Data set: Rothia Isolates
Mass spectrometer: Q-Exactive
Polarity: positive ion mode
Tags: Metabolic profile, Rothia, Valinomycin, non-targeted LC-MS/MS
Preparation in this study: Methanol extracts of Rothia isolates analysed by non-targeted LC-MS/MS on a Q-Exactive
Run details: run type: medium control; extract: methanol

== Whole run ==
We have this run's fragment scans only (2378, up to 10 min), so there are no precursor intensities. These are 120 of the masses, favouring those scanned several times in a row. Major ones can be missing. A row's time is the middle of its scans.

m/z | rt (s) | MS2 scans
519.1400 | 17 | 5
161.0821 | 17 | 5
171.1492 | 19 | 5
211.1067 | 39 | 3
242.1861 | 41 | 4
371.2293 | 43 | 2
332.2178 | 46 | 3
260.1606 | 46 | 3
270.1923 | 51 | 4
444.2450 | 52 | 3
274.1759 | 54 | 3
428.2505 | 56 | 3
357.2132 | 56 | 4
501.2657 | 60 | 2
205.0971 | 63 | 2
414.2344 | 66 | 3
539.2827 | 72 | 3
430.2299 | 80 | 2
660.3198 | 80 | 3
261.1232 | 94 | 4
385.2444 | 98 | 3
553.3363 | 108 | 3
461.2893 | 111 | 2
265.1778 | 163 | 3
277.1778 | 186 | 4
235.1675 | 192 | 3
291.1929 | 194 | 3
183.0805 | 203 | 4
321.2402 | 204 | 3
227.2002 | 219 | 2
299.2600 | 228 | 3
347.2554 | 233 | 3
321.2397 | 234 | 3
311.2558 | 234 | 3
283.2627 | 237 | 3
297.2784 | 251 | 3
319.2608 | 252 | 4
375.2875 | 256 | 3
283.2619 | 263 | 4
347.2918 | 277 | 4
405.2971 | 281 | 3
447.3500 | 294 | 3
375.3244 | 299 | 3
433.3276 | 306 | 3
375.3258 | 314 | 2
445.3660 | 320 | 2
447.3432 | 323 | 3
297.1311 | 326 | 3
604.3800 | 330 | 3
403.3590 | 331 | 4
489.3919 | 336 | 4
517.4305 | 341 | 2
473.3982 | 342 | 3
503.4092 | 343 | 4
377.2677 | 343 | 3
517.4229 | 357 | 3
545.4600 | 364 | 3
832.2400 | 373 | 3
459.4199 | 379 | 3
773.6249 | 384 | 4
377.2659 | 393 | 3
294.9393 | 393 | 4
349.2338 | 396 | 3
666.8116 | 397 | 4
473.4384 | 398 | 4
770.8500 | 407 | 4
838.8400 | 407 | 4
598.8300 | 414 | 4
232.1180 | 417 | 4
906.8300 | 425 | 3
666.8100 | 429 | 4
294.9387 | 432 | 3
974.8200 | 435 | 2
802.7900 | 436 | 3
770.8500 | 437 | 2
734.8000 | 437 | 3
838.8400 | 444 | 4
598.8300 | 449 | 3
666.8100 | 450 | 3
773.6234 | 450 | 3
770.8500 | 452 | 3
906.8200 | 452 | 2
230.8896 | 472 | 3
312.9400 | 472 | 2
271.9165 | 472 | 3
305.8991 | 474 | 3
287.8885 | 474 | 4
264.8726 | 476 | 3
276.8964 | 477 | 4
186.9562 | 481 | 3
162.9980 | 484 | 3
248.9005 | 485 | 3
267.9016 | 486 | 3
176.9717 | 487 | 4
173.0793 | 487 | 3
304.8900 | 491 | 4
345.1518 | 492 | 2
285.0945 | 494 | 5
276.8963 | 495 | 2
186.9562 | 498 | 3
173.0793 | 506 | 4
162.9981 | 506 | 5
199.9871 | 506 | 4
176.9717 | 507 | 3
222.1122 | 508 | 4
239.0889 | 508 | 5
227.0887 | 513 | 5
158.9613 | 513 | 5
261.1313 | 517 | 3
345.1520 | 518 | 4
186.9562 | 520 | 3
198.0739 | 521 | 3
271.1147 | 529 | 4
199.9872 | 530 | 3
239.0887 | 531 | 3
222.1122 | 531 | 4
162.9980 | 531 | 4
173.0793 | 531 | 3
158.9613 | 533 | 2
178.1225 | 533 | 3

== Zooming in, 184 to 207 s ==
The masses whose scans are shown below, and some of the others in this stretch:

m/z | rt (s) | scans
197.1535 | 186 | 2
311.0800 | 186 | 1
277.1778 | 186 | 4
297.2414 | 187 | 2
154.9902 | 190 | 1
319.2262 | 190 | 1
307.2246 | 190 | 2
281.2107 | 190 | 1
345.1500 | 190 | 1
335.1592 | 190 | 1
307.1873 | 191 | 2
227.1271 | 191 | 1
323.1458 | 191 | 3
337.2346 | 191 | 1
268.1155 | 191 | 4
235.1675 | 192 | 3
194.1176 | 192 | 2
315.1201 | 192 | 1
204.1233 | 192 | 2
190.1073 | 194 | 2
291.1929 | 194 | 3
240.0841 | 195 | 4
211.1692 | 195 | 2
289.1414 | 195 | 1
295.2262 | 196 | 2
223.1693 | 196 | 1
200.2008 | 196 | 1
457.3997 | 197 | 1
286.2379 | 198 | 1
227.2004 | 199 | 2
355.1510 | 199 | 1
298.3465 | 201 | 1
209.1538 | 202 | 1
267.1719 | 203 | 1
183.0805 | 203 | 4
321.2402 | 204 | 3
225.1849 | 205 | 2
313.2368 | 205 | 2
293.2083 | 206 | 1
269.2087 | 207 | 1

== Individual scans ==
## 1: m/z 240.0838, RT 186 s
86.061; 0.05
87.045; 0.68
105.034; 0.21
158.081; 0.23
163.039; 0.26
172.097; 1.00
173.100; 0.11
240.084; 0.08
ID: Tentative composition C9H15NNaO5+. Another ion of the same compound would help confirm this.
Peak formulas, by exact mass: 240.084 C9H15NNaO5+ precursor; 172.097 C8H14NO3+ loss of CHNaO2; 163.039 C9H7O3+; 158.081 C7H12NO3+ loss of C2H3NaO2; 105.034 C7H5O+; 87.045 C4H7O2+; 86.061 C4H8NO+

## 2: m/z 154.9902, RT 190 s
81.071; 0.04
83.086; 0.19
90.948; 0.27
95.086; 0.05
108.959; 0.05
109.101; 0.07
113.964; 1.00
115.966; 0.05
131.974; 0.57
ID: Probably not a sample metabolite as such: iron adduct ion, FeC4H7N2O+.

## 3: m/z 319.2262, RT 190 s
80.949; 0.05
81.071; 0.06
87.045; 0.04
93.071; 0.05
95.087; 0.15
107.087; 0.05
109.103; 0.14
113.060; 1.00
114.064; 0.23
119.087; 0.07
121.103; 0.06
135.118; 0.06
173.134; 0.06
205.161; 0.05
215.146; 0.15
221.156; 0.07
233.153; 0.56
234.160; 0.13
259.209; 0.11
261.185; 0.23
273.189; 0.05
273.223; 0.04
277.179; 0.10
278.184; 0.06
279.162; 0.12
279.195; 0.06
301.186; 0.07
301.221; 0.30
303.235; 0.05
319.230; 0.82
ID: Formula candidates: C20H31O3+ 0.62. Assuming C20H31O3+: peaks explained: 279.195 C17H27O3+, 277.179 C17H25O3+, 261.185 C17H25O2+, 233.153 C15H21O2+, 135.118 C10H15+, 113.060 C6H9O2+.

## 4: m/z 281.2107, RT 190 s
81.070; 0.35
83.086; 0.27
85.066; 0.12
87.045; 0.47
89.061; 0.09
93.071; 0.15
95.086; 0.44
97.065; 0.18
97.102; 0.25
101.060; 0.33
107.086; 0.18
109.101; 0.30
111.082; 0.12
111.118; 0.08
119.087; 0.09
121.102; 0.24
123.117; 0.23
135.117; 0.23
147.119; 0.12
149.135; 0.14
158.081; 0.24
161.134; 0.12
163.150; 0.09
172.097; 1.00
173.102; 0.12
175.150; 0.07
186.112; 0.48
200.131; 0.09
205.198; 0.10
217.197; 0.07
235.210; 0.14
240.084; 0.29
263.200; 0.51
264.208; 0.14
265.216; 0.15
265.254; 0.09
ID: The ion is C17H29O3+.
Peak formulas, by exact mass: 264.208 C17H28O2+•; 263.200 C17H27O2+ loss of H2O; 135.117 C10H15+; 123.117 C9H15+; 121.102 C9H13+; 109.101 C8H13+; 107.086 C8H11+; 101.060 C5H9O2+; 97.102 C7H13+; 97.065 C6H9O+; 95.086 C7H11+; 87.045 C4H7O2+; 83.086 C6H11+; 81.070 C6H9+

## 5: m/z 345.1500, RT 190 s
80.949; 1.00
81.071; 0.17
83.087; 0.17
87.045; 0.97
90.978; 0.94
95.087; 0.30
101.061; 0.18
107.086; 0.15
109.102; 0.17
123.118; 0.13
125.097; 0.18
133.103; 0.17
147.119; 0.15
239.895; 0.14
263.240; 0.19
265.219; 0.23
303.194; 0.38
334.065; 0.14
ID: Low-mass fragments fit 107.086 C8H11+, 87.045 C4H7O2+.

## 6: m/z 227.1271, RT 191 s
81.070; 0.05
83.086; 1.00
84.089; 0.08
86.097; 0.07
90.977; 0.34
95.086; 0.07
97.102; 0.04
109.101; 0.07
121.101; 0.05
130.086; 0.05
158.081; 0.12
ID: [M+H]+ of C12H18O4; a weak lead is 1,6-Bis(acryloyloxy)hexane, C=CC(=O)OCCCCCCOC(=O)C=C or something close to it.
Peak formulas, by exact mass: 121.101 C9H13+; 109.101 C8H13+; 97.102 C7H13+; 95.086 C7H11+; 83.086 C6H11+; 81.070 C6H9+
Ranked candidates for C12H18O4 [M+H]+: 1,6-Bis(acryloyloxy)hexane, C=CC(=O)OCCCCCCOC(=O)C=C, p=45%; (3-methyl-5-prop-2-enoyloxypentyl) prop-2-enoate, C=CC(=O)OCCC(C)CCOC(=O)C=C, p=8%; 5-prop-2-enoyloxyhexyl prop-2-enoate, C=CC(=O)OCCCCC(C)OC(=O)C=C, p=4%; 2-prop-2-enoyloxyhexyl prop-2-enoate, C=CC(=O)OCC(CCCC)OC(=O)C=C, p=4%; other, p=39%

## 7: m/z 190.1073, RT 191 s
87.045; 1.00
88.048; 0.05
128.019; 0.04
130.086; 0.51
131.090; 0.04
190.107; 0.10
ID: The ion is C8H16NO4+. Class: Carboxylic acids and derivatives.
Peak formulas, by exact mass: 190.107 C8H16NO4+ precursor; 130.086 C6H12NO2+ loss of C2H4O2; 87.045 C4H7O2+

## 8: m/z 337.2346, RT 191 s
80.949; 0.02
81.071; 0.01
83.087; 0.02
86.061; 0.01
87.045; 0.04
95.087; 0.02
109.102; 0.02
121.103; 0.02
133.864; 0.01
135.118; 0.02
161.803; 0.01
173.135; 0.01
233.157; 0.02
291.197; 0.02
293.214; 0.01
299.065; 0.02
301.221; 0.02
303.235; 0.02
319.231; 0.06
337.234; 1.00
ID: Tentative composition C18H34NaO4+. The call may need more than this one scan.

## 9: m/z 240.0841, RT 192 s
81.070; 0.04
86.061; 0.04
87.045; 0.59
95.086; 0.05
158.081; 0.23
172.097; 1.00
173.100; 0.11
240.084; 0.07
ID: The ion is C9H15NNaO5+. Another ion of the same compound would help confirm this.
Peak formulas, by exact mass: 240.084 C9H15NNaO5+ precursor; 172.097 C8H14NO3+ loss of CHNaO2; 158.081 C7H12NO3+ loss of C2H3NaO2; 95.086 C7H11+; 87.045 C4H7O2+; 86.061 C4H8NO+; 81.070 C6H9+

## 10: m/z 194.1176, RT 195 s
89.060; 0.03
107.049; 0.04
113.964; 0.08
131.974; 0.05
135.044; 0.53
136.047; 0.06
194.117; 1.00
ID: The ion is C11H16NO2+.
Peak formulas, by exact mass: 194.117 C11H16NO2+ precursor; 135.044 C8H7O2+ loss of C3H9N; 107.049 C7H7O+ loss of C4H9NO

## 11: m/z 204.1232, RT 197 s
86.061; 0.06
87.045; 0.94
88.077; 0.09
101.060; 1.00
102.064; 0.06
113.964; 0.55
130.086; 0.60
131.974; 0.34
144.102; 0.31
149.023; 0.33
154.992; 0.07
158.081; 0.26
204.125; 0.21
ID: The ion is C9H18NO4+. Class: Carboxylic acids and derivatives.
Peak formulas, by exact mass: 204.125 C9H18NO4+ precursor; 158.081 C7H12NO3+ loss of C2H6O; 144.102 C7H14NO2+ loss of C2H4O2; 130.086 C6H12NO2+ loss of C3H6O2; 101.060 C5H9O2+; 87.045 C4H7O2+

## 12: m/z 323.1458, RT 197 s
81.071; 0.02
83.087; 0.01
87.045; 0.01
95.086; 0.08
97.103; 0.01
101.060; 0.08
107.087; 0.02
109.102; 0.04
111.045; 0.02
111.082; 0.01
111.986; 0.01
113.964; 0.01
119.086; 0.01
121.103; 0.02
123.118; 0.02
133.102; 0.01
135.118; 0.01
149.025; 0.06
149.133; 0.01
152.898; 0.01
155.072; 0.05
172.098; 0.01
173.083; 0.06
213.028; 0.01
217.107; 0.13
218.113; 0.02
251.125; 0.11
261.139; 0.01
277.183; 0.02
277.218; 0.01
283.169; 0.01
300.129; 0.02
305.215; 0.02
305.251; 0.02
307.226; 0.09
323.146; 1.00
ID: Low-mass fragments fit 101.060 C5H9O2+, 95.086 C7H11+.

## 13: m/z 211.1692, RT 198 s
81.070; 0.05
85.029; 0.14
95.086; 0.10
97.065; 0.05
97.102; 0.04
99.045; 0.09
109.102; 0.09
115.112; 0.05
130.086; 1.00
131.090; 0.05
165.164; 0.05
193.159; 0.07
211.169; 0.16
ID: Ion C13H23O2+, likely [M+H]+ of C13H22O2; structure open. Some main peaks are unassigned, so the spectrum may be mixed.

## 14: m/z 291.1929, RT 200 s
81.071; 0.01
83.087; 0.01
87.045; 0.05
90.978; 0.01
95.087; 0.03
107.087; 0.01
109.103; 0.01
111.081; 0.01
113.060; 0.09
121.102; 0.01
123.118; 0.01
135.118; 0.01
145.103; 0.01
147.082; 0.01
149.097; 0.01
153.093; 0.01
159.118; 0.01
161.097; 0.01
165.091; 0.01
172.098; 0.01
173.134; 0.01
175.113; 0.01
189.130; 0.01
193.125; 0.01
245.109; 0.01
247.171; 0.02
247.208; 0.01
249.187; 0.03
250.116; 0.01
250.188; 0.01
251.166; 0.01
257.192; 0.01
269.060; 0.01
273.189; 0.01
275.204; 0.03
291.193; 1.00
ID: The ion is C16H28NaO3+. Another ion of the same compound would help confirm this.

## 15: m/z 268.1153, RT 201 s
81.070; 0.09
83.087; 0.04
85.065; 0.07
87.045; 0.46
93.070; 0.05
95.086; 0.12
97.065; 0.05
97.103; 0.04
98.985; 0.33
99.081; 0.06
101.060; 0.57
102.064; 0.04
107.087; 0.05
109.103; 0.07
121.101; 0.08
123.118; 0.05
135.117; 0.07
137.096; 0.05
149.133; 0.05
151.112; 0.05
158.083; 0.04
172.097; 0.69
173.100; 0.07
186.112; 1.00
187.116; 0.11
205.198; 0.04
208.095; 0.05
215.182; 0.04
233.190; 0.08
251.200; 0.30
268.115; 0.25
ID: Low-mass fragments fit 172.097 C8H14NO3+, 137.096 C9H13O+, 101.060 C5H9O2+, 99.081 C6H11O+, 95.086 C7H11+, 87.045 C4H7O2+, 85.065 C5H9O+, 81.070 C6H9+.

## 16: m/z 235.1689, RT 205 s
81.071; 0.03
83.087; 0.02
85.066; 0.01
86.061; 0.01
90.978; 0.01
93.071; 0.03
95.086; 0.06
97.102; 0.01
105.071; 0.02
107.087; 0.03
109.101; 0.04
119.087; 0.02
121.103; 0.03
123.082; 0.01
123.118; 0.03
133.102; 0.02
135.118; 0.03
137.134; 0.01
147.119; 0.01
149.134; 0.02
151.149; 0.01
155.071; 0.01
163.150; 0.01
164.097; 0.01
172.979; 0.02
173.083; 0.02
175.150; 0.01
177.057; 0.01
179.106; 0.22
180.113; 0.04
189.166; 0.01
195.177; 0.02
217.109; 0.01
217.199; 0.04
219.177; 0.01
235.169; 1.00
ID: The ion is C15H23O2+.
Peak formulas, by exact mass: 235.169 C15H23O2+ precursor; 179.106 C11H15O2+ loss of C4H8; 133.102 C10H13+; 109.101 C8H13+; 95.086 C7H11+; 81.071 C6H9+

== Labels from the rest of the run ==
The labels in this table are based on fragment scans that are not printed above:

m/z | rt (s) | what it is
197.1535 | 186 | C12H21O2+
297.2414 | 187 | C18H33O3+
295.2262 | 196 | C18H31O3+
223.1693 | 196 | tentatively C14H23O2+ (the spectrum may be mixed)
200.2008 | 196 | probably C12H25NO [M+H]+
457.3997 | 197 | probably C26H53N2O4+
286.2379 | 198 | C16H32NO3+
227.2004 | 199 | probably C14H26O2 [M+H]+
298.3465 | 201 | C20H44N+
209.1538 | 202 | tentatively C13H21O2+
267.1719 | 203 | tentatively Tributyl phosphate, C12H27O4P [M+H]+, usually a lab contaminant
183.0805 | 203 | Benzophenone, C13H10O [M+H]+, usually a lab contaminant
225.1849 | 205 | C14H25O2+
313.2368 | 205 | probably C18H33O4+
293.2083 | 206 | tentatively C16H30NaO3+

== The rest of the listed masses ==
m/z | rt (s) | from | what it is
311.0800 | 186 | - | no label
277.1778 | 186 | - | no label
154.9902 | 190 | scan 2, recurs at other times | probably an iron adduct ion (perhaps background, or a peak's tail)
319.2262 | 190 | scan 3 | no label
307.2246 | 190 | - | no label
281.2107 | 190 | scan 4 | C17H29O3+
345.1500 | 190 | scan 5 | no label
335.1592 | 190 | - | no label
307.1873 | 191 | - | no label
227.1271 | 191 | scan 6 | tentatively 1,6-Bis(acryloyloxy)hexane or an isomer, C12H18O4 [M+H]+, usually a lab contaminant
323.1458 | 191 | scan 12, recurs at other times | no label (perhaps background, or a peak's tail)
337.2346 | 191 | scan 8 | tentatively C18H34NaO4+
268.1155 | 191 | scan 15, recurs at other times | no label (perhaps background, or a peak's tail)
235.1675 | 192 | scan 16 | C15H23O2+
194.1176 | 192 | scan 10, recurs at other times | C11H16NO2+ (perhaps background, or a peak's tail)
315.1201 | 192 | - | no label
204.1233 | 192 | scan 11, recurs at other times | C9H18NO4+ (perhaps background, or a peak's tail)
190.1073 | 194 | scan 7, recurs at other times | C8H16NO4+ (perhaps background, or a peak's tail)
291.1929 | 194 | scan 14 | probably C16H28NaO3+
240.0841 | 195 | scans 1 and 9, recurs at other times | tentatively C9H15NNaO5+ (perhaps background, or a peak's tail)
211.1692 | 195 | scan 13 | probably C13H22O2 [M+H]+ (the spectrum may be mixed)
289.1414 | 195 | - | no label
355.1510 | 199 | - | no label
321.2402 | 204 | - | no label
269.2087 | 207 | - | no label